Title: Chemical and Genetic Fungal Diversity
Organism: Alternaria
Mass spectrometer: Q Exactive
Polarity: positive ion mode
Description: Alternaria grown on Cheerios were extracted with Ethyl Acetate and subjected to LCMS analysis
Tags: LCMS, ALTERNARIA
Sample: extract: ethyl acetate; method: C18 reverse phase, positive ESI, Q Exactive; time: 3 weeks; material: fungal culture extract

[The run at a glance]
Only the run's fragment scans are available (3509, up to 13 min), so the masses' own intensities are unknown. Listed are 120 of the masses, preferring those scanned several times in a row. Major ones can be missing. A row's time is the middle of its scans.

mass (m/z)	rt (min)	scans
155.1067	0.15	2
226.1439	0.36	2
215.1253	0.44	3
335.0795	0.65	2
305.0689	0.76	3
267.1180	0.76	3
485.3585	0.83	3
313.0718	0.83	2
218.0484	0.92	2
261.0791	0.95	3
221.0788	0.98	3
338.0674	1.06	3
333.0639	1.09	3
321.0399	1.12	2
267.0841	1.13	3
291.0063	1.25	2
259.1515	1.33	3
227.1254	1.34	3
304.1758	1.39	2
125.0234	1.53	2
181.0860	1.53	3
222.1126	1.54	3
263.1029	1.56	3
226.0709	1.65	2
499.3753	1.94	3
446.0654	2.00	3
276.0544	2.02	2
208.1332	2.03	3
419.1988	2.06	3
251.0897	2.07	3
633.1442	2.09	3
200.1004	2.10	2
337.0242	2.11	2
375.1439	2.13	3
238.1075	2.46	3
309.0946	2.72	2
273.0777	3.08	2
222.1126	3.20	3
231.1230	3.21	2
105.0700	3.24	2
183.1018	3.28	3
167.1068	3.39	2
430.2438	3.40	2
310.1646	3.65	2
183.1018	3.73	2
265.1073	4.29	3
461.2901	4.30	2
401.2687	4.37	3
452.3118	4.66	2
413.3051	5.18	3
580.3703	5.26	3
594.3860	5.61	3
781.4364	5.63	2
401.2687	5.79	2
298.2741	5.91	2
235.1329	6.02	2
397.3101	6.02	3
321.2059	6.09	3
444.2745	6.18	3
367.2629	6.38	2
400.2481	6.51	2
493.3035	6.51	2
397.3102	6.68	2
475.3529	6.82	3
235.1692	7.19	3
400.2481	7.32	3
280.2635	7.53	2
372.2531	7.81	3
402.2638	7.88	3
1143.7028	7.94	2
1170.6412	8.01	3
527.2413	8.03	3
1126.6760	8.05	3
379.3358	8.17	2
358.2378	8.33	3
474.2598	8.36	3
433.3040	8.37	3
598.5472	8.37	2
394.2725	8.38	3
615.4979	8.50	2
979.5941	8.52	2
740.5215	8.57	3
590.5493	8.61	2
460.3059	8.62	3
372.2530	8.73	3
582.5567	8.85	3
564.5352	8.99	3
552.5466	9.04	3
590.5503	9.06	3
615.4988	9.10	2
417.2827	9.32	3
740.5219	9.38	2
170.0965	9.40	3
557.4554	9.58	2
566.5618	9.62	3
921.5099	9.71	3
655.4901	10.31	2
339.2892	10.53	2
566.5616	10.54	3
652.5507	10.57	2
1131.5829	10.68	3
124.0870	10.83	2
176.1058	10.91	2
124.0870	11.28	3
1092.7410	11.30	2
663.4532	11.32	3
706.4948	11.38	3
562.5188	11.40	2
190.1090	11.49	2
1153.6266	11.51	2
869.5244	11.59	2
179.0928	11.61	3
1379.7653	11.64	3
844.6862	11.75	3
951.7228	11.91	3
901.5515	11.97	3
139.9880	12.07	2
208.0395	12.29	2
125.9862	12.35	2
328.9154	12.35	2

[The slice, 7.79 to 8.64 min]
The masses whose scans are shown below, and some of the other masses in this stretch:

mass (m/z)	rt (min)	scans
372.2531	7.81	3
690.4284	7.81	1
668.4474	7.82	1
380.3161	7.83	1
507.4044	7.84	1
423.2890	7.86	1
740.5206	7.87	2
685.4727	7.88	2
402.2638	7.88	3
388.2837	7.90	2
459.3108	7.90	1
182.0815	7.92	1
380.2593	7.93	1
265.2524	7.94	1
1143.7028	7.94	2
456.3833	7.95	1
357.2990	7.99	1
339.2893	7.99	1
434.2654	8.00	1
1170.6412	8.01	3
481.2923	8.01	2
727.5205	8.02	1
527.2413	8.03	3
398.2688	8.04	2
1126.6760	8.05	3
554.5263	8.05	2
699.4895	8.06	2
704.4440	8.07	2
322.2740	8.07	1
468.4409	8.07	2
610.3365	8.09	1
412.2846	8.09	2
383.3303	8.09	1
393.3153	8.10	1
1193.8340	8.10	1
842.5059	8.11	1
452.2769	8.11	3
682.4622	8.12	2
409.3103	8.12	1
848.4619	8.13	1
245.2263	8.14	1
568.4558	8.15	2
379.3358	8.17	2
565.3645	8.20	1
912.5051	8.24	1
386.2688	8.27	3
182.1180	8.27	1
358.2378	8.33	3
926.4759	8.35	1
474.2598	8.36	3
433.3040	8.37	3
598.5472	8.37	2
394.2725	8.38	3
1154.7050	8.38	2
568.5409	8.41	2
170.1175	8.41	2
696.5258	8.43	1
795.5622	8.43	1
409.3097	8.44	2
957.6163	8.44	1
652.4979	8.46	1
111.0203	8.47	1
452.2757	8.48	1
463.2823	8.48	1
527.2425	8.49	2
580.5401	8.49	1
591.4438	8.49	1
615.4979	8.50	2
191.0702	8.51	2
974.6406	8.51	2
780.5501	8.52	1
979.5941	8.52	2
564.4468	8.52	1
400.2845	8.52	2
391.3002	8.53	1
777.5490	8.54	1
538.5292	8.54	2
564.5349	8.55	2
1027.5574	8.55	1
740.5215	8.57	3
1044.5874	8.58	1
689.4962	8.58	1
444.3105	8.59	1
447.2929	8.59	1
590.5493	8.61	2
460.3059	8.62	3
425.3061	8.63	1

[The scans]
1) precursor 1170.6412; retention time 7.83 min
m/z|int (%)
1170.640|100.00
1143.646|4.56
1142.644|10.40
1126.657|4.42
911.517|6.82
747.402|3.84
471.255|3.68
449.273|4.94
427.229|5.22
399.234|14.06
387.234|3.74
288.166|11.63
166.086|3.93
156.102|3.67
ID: Neutral losses: CO to 1142.644. By mass alone: 156.102 C8H14NO2+. No formula scored well. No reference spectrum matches.

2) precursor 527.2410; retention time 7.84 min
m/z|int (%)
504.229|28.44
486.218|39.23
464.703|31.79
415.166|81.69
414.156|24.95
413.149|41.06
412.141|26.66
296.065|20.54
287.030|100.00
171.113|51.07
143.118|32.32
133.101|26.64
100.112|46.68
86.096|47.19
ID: By mass alone: 171.113 C8H15N2O2+, 143.118 C7H15N2O+, 133.101 C10H13+, 100.112 C6H14N+, 86.096 C5H12N+. Often a marker: 86.096 (leucine or isoleucine immonium); isomers are possible. No formula scored well. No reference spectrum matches.

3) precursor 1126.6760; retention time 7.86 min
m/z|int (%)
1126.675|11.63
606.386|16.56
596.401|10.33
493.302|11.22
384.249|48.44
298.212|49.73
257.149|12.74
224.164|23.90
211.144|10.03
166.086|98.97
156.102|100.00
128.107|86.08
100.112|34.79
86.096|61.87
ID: Tentatively SDZ 90-215, CCC(C)C1C(=O)N(C)C(C(C)CC)C(=O)NCC(=O)N(C)C(C(C)C)C(=O)NC(Cc2ccc(OC)cc2)C(=O)OC(C)C(=O)N2CCCCC2C(=O)N(C)C(C(C)C)C(=O)NC(C(C)C)C(=O)N(C)C(CC(=O)O)C(=O)N1C or a related isomer (C57H91N9O14, [M+H]+).
Annotated peaks:
- 86.096 C5H12N+
- 100.112 C6H14N+
- 128.107 C7H14NO+
- 156.102 C8H14NO2+
- 166.086 C9H12NO2+
- 211.144 C11H19N2O2+
- 224.164 C13H22NO2+
- 257.149 C12H21N2O4+
- 298.212 C15H28N3O3+
- 384.249 C19H34N3O5+
- 1126.675 C57H92N9O14+ precursor
Possible structures for C57H91N9O14 [M+H]+ (probability):
- SDZ 90-215, CCC(C)C1C(=O)N(C)C(C(C)CC)C(=O)NCC(=O)N(C)C(C(C)C)C(=O)NC(Cc2ccc(OC)cc2)C(=O)OC(C)C(=O)N2CCCCC2C(=O)N(C)C(C(C)C)C(=O)NC(C(C)C)C(=O)N(C)C(CC(=O)O)C(=O)N1C 0.39
- other 0.61

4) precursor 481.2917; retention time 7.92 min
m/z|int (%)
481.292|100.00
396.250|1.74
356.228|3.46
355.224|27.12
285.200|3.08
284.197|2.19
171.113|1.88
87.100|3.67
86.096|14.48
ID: By mass alone: 171.113 C8H15N2O2+, 86.096 C5H12N+. Often a marker: 86.096 (leucine or isoleucine immonium); isomers are possible. No formula scored well. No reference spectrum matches.

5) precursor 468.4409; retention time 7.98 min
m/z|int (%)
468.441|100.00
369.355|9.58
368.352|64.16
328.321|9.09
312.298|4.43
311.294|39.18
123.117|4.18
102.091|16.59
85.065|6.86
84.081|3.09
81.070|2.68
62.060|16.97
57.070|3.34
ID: Likely CCCCCCCCCCCCCCCCCC(=O)OCCN1C(C)(C)CC(O)CC1(C)C or a close isomer (C29H57NO3, [M+H]+).
Annotated peaks:
- 57.070 C4H9+
- 62.060 C2H8NO+
- 81.070 C6H9+
- 84.081 C5H10N+
- 85.065 C5H9O+
- 102.091 C5H12NO+
- 123.117 C9H15+
- 311.294 C20H39O2+
- 328.321 C20H42NO2+
- 368.352 C23H46NO2+
- 468.441 C29H58NO3+ precursor

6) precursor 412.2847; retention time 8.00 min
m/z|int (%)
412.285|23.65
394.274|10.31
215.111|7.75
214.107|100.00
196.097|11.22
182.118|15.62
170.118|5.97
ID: The ion is C26H38NO3+. Much of the strong signal is not assigned to this ion.

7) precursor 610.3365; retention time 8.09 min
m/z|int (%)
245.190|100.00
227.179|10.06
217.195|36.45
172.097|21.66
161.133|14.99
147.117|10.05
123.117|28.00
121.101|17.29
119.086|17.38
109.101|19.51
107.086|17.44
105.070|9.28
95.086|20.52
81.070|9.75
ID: By mass alone: 172.097 C8H14NO3+, 161.133 C12H17+, 147.117 C11H15+, 123.117 C9H15+, 119.086 C9H11+, 109.101 C8H13+, 107.086 C8H11+, 105.070 C8H9+, 95.086 C7H11+, 81.070 C6H9+. Formula candidates: C35H48NO8+, score 0.46. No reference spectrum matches.

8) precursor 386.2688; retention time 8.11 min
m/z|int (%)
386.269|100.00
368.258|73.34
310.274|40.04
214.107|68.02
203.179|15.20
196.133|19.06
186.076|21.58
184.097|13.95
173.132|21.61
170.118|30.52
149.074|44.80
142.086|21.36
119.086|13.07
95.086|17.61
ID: Ion C24H36NO3+, likely [M+H]+ of C24H35NO3; structure open.
Annotated peaks:
- 95.086 C7H11+
- 119.086 C9H11+
- 142.086 C7H12NO2+
- 170.118 C9H16NO2+
- 173.132 C13H17+
- 184.097 C9H14NO3+
- 196.133 C11H18NO2+
- 203.179 C15H23+
- 368.258 C24H34NO2+
- 386.269 C24H36NO3+ precursor

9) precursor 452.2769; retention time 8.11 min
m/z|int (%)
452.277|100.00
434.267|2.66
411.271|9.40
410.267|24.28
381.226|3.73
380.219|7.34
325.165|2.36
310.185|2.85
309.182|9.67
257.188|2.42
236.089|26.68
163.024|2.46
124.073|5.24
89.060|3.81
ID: Ion C26H39NNaO4+, likely [M+Na]+ of C26H39NO4; structure open.
Annotated peaks:
- 124.073 C5H11NNaO+
- 236.089 C10H15NNaO4+
- 257.188 C16H26NaO+
- 309.182 C19H26NaO2+
- 380.219 C22H31NNaO3+
- 410.267 C24H37NNaO3+
- 434.267 C26H37NNaO3+
- 452.277 C26H39NNaO4+ precursor

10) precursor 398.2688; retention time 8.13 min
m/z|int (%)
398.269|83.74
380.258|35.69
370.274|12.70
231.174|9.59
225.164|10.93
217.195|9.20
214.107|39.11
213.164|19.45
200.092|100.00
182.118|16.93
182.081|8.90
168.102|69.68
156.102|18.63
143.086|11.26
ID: Ion formula probably C25H36NO3+.
Annotated peaks:
- 143.086 C11H11+
- 156.102 C8H14NO2+
- 168.102 C9H14NO2+
- 182.081 C9H12NO3+
- 182.118 C10H16NO2+
- 213.164 C16H21+
- 217.195 C16H25+
- 225.164 C17H21+
- 231.174 C16H23O+
- 370.274 C24H36NO2+
- 380.258 C25H34NO2+
- 398.269 C25H36NO3+ precursor
Possible structures (probability):
- CC1CC(C)C2C(C=CC(C3(C)OC3C)C2C(=O)C2=C(O)C(C(C)C)N(C)C2=O)C1 as [M+H-H2O]+ 0.14
- CC=C(C)C1C(C)=CC2C=CCC(C)C2C1C(O)=C1C(=O)C(C(C)C)N(C)C1=O as [M+H]+ (in silico) 0.04
- other 0.82

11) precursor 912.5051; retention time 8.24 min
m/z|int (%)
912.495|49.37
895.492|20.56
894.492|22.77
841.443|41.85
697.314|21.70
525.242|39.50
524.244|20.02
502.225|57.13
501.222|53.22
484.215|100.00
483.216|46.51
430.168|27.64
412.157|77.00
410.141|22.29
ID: No formula scored well. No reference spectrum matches.

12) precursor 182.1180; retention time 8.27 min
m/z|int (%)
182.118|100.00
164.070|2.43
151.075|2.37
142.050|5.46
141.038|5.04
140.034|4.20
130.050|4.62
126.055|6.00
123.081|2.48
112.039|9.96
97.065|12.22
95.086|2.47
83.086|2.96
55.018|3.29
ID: The ion is C10H16NO2+.
Annotated peaks:
- 55.018 C3H3O+
- 83.086 C6H11+
- 95.086 C7H11+
- 97.065 C6H9O+
- 112.039 C5H6NO2+
- 123.081 C8H11O+
- 126.055 C6H8NO2+
- 151.075 C9H11O2+
- 182.118 C10H16NO2+ precursor

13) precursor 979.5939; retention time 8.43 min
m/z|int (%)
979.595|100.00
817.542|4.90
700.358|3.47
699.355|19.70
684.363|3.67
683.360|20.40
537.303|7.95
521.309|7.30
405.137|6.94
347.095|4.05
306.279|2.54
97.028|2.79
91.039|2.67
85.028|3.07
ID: Neutral losses: C6H10O5 to 817.542. By mass alone: 97.028 C5H5O2+, 91.039 C3H7O3+, 85.028 C4H5O2+. No formula scored well. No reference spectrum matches.

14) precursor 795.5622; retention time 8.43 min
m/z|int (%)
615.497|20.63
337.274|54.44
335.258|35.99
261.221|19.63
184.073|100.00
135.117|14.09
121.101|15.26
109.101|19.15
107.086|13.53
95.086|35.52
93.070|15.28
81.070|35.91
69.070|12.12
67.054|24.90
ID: Neutral losses: C6H12O6 to 615.497. By mass alone: 135.117 C10H15+, 109.101 C8H13+, 107.086 C8H11+, 95.086 C7H11+, 93.070 C7H9+, 81.070 C6H9+, 69.070 C5H9+, 67.054 C5H7+. No formula scored well. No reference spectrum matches.

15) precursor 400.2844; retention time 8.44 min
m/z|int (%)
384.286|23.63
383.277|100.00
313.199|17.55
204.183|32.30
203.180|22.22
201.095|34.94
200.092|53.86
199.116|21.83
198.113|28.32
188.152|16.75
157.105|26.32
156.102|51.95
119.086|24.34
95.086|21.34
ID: The ion is C25H38NO3+. This scan alone may not settle the call. Much of the strong signal is not assigned to this ion.

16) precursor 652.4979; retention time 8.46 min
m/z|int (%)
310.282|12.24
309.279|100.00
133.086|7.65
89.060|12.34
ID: Tentatively CCCCCCCCC=CCCCCCCCC(=O)OCCOCCOCCOCCOCCOCCOCCOCCO or a related isomer (C34H66O10, [M+NH4]+).
Annotated peaks:
- 309.279 C20H37O2+

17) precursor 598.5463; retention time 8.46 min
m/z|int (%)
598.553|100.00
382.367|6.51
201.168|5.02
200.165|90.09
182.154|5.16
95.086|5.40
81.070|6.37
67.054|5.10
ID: By mass alone: 95.086 C7H11+, 81.070 C6H9+, 67.054 C5H7+. No formula scored well. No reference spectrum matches.

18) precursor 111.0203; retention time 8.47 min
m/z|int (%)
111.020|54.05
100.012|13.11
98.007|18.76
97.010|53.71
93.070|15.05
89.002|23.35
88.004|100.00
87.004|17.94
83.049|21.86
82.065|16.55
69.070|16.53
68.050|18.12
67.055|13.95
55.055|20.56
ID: No formula scored well. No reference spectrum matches.

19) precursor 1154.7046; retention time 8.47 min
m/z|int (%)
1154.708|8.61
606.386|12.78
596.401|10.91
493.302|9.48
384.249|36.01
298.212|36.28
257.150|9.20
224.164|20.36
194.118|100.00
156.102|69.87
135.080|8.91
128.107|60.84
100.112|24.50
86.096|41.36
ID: Tentatively Clavariopsin G, CCC(C)C1C(=O)N(C)C(CC(C)C)C(=O)NCC(=O)N(C)C(C(C)C)C(=O)NC(Cc2ccc(OC)cc2)C(=O)OC(C(C)C)C(=O)N2CCCCC2C(=O)N(C)C(C(C)C)C(=O)NC(C(C)C)C(=O)N(C)C(CC(=O)O)C(=O)N1C or a related isomer (C59H95N9O14, [M+H]+). Likely class: Peptidomimetics.
Annotated peaks:
- 86.096 C5H12N+
- 100.112 C6H14N+
- 128.107 C7H14NO+
- 135.080 C9H11O+
- 156.102 C8H14NO2+
- 194.118 C11H16NO2+
- 224.164 C13H22NO2+
- 257.150 C12H21N2O4+
- 298.212 C15H28N3O3+
- 384.249 C19H34N3O5+
- 1154.708 C59H96N9O14+ precursor

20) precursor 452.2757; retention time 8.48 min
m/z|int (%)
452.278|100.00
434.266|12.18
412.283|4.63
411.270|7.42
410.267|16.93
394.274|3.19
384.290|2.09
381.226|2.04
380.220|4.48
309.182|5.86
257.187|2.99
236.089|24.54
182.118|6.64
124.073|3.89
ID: Ion C26H39NNaO4+, likely [M+Na]+ of C26H39NO4; structure open.
Annotated peaks:
- 124.073 C5H11NNaO+
- 182.118 C10H16NO2+
- 236.089 C10H15NNaO4+
- 257.187 C16H26NaO+
- 309.182 C19H26NaO2+
- 380.220 C22H31NNaO3+
- 384.290 C25H38NO2+
- 394.274 C26H36NO2+
- 410.267 C24H37NNaO3+
- 434.266 C26H37NNaO3+
- 452.278 C26H39NNaO4+ precursor

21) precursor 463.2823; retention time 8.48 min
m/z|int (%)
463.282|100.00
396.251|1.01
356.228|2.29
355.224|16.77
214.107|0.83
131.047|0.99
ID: Ion C28H40NaO4+, likely [M+Na]+ of C28H40O4; structure open.
Annotated peaks:
- 131.047 C7H8NaO+
- 355.224 C21H32NaO3+
- 463.282 C28H40NaO4+ precursor
Possible structures for C28H40O4 [M+Na]+ (probability):
- Jiangxienone, CC(C)C(C)C=CC(C)C1CCC2C(=CC(=O)OC3(C)CCC=CC3=O)C(=O)CCC21C 0.48
- other 0.52

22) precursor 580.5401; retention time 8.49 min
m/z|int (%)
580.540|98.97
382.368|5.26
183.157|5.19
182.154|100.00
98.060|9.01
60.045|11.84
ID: Formula candidates: C35H70N3O3+, score 0.66. If right, neutral C35H69N3O3, [M+H]+. Assuming C35H70N3O3+: assigned ions: 382.368 C24H48NO2+, 182.154 C11H20NO+, 98.060 C5H8NO+, 60.045 C2H6NO+. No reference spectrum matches.

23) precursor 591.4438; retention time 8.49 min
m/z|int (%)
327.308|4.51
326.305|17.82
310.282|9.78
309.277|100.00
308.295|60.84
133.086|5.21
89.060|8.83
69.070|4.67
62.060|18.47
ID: By mass alone: 133.086 C6H13O3+, 89.060 C4H9O2+, 62.060 C2H8NO+. No formula scored well. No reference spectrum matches.

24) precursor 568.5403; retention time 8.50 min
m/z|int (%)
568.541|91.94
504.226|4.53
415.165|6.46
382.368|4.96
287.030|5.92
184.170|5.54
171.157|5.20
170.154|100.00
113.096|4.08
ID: Formula candidates: C34H70N3O3+, score 0.74. If right, neutral C34H69N3O3, [M+H]+. Assuming C34H70N3O3+: peaks explained: 382.368 C24H48NO2+, 184.170 C11H22NO+, 170.154 C10H20NO+, 113.096 C7H13O+. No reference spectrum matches.

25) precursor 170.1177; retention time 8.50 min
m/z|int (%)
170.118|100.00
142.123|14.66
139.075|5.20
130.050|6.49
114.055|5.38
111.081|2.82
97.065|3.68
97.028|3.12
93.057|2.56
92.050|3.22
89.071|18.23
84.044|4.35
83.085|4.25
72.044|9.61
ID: Ion C9H16NO2+, likely [M+H]+ of C9H15NO2; structure open.
Annotated peaks:
- 72.044 C3H6NO+
- 83.085 C6H11+
- 84.044 C4H6NO+
- 92.050 C6H6N+
- 93.057 C6H7N+•
- 97.028 C5H5O2+
- 97.065 C6H9O+
- 111.081 C7H11O+
- 114.055 C5H8NO2+
- 139.075 C8H11O2+
- 142.123 C8H16NO+
- 170.118 C9H16NO2+ precursor

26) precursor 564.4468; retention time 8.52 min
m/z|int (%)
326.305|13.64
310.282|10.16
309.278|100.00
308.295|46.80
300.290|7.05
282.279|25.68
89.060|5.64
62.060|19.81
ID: The ion is C30H62NO8+.
Annotated peaks:
- 282.279 C18H36NO+
- 300.290 C18H38NO2+
- 308.295 C20H38NO+
- 309.278 C20H37O2+
- 326.305 C20H40NO2+

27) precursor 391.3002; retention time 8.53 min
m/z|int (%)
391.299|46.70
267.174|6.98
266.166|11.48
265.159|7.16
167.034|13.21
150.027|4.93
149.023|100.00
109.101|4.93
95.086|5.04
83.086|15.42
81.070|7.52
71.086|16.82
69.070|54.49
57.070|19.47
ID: Ion formula probably C28H39O+. Another ion of the same compound would help confirm this.
Annotated peaks:
- 57.070 C4H9+
- 69.070 C5H9+
- 71.086 C5H11+
- 81.070 C6H9+
- 83.086 C6H11+
- 95.086 C7H11+
- 109.101 C8H13+
- 265.159 C19H21O+
- 266.166 C19H22O+•
- 267.174 C19H23O+
- 391.299 C28H39O+ precursor

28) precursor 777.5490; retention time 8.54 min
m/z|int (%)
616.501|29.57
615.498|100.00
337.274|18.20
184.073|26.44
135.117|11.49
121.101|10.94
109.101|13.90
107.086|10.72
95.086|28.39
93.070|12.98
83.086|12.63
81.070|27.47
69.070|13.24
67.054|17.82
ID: Neutral losses: C6H10O5 to 615.498. By mass alone: 135.117 C10H15+, 109.101 C8H13+, 107.086 C8H11+, 95.086 C7H11+, 93.070 C7H9+, 83.086 C6H11+, 81.070 C6H9+, 69.070 C5H9+, 67.054 C5H7+. No formula scored well. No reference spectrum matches.

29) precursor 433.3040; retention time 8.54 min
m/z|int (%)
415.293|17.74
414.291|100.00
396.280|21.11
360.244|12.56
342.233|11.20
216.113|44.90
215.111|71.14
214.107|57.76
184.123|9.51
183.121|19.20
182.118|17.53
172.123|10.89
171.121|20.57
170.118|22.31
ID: By mass alone: 170.118 C9H16NO2+. No formula scored well. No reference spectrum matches.

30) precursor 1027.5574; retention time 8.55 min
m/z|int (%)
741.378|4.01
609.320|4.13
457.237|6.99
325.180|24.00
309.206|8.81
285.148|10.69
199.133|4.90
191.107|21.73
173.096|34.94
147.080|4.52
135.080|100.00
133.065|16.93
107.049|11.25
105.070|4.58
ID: Ion formula probably C63H79O12+.
Annotated peaks:
- 105.070 C8H9+
- 107.049 C7H7O+
- 133.065 C9H9O+
- 135.080 C9H11O+
- 147.080 C10H11O+
- 173.096 C12H13O+
- 191.107 C12H15O2+
- 199.133 C11H19O3+
- 285.148 C18H21O3+
- 309.206 C18H29O4+
- 325.180 C21H25O3+
- 457.237 C30H33O4+
- 609.320 C39H45O6+
- 741.378 C48H53O7+

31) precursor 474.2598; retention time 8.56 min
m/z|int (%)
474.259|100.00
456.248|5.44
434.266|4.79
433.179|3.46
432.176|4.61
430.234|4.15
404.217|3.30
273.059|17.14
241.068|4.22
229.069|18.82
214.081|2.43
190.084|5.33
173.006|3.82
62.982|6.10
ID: No formula scored well. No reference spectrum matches.

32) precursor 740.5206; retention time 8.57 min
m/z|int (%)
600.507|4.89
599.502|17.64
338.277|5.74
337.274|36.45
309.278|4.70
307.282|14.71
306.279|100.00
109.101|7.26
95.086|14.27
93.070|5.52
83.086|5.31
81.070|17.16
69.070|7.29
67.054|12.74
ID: Ion C41H75NO8P+, likely [M+H]+ of C41H74NO8P; structure open.
Annotated peaks:
- 67.054 C5H7+
- 69.070 C5H9+
- 81.070 C6H9+
- 83.086 C6H11+
- 93.070 C7H9+
- 95.086 C7H11+
- 109.101 C8H13+
- 306.279 C20H36NO+
- 309.278 C20H37O2+
- 337.274 C21H37O3+
- 599.502 C39H67O4+

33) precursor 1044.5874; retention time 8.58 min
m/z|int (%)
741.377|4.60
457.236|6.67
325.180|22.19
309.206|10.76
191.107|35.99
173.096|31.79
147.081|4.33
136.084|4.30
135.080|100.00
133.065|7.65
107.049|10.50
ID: Ion C63H82NO12+, likely [M+NH4]+ of C63H78O12; structure open.
Annotated peaks:
- 107.049 C7H7O+
- 133.065 C9H9O+
- 135.080 C9H11O+
- 147.081 C10H11O+
- 173.096 C12H13O+
- 191.107 C12H15O2+
- 309.206 C18H29O4+
- 325.180 C21H25O3+
- 457.236 C30H33O4+
- 741.377 C48H53O7+

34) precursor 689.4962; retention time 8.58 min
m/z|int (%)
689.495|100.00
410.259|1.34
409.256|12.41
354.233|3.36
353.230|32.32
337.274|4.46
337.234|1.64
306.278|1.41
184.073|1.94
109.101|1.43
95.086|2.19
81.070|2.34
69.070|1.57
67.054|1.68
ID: Ion formula probably C39H70NaO8+. Another ion of the same compound would help confirm this.
Annotated peaks:
- 67.054 C5H7+
- 69.070 C5H9+
- 81.070 C6H9+
- 95.086 C7H11+
- 109.101 C8H13+
- 337.234 C18H34NaO4+
- 337.274 C21H37O3+
- 353.230 C18H34NaO5+
- 409.256 C21H38NaO6+
- 689.495 C39H70NaO8+ precursor

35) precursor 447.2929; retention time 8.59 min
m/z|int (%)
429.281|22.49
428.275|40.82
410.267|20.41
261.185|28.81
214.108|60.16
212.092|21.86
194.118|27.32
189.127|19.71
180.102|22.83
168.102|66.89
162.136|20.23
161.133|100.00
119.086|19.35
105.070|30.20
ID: Ion C26H40NO5+, likely [M+H]+ of C26H39NO5; structure open. The selected precursor is its M+1 isotope peak.

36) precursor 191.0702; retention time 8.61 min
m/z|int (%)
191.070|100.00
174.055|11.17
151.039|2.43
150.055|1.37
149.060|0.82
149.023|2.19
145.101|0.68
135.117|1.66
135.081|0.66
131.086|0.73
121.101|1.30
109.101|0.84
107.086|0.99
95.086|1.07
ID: Ion formula probably C11H11O3+. Possibly formed in the source.

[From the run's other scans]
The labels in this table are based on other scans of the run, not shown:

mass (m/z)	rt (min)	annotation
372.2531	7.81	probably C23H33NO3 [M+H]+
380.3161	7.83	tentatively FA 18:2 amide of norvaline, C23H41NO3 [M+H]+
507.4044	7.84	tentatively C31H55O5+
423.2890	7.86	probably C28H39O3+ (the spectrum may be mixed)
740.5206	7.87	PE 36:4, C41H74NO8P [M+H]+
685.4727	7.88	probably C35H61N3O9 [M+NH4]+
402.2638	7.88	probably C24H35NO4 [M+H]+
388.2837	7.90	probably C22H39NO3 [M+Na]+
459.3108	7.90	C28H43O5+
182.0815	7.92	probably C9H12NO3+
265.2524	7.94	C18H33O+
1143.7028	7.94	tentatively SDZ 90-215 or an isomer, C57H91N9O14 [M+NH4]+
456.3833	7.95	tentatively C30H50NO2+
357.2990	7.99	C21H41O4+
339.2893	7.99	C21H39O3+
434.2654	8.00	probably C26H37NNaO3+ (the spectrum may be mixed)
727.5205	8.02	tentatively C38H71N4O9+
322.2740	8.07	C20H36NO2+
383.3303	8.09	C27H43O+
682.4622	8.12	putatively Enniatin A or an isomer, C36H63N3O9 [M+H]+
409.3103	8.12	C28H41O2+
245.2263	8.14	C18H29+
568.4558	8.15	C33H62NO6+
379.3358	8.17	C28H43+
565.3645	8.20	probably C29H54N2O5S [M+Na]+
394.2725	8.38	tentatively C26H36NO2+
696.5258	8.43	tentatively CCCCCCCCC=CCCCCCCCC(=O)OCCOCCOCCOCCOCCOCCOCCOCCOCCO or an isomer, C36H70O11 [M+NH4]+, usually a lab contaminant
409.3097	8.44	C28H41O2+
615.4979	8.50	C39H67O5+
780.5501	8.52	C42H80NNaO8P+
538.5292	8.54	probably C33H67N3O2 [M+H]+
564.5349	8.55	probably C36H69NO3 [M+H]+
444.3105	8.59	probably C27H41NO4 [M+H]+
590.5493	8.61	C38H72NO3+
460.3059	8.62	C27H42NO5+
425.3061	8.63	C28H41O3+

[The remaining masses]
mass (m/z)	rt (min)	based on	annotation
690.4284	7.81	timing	probably [M+Na]+ of the molecule that gives 685.4727 (C35H61N3O9)
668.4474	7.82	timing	probably [M+H]+ of the molecule that gives 685.4727 (C35H61N3O9)
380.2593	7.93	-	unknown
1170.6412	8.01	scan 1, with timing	probably [M+2Na-H]+ of the molecule that gives 1126.6760 (tentatively SDZ 90-215 or an isomer)
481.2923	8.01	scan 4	unknown
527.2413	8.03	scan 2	unknown
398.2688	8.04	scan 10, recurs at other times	tentatively C25H36NO3+ (perhaps background, or a peak's tail)
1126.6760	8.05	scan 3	tentatively SDZ 90-215 or an isomer, C57H91N9O14 [M+H]+
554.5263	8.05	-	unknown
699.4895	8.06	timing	probably [M+NH4]+ of the molecule that gives 682.4622 (putatively Enniatin A or an isomer)
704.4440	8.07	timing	probably [M+Na]+ of the molecule that gives 682.4622 (putatively Enniatin A or an isomer)
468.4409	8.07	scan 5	likely CCCCCCCCCCCCCCCCCC(=O)OCCN1C(C)(C)CC(O)CC1(C)C or an isomer, C29H57NO3 [M+H]+, usually a lab contaminant
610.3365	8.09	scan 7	unknown
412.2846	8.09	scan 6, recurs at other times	probably C26H38NO3+ (the spectrum may be mixed) (perhaps background, or a peak's tail)
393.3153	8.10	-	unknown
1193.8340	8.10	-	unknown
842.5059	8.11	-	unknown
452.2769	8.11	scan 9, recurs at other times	probably C26H39NO4 [M+Na]+ (perhaps background, or a peak's tail)
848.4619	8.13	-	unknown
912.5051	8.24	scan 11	unknown
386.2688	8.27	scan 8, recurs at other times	probably C24H35NO3 [M+H]+ (perhaps background, or a peak's tail)
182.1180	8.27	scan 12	C10H16NO2+
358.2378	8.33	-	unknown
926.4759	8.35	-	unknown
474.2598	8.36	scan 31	unknown
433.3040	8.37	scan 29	unknown
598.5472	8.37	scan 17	unknown
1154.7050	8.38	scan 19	tentatively Clavariopsin G or an isomer, C59H95N9O14 [M+H]+
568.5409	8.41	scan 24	unknown
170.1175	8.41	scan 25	probably C9H15NO2 [M+H]+
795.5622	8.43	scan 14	unknown
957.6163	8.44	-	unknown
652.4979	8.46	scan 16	tentatively CCCCCCCCC=CCCCCCCCC(=O)OCCOCCOCCOCCOCCOCCOCCOCCO or an isomer, C34H66O10 [M+NH4]+, usually a lab contaminant
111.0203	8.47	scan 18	unknown
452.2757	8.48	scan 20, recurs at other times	probably C26H39NO4 [M+Na]+ (perhaps background, or a peak's tail)
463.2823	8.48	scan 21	probably C28H40O4 [M+Na]+
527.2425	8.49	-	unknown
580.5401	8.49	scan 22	unknown
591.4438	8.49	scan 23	unknown
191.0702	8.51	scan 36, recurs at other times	tentatively C11H11O3+ (perhaps background, or a peak's tail)
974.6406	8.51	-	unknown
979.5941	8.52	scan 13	unknown
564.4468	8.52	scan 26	C30H62NO8+
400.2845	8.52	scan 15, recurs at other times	probably C25H38NO3+ (the spectrum may be mixed) (perhaps background, or a peak's tail)
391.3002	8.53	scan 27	tentatively C28H39O+
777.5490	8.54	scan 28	unknown
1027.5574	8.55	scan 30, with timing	probably [M+H]+ of the molecule that gives 1044.5874 (C63H78O12)
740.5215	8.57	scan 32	probably C41H74NO8P [M+H]+
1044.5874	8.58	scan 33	probably C63H78O12 [M+NH4]+
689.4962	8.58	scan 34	tentatively C39H70NaO8+
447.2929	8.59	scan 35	perhaps an isotope peak of C26H40NO5+

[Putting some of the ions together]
- At 7.88 min, 3 masses probably come from one molecule, C35H61N3O9: 685.4727 [M+NH4]+, 668.4474 [M+H]+ and 690.4284 [M+Na]+.
- At 8.05 min, 2 masses probably come from one molecule, tentatively SDZ 90-215 or an isomer (C57H91N9O14): 1126.6760 [M+H]+ and 1170.6412 [M+2Na-H]+.
- At 8.12 min, 3 masses probably come from one molecule, putatively Enniatin A or an isomer (C36H63N3O9): 682.4622 [M+H]+, 704.4440 [M+Na]+ and 699.4895 [M+NH4]+.
- At 8.58 min, 2 masses probably come from one molecule, C63H78O12: 1044.5874 [M+NH4]+ and 1027.5574 [M+H]+.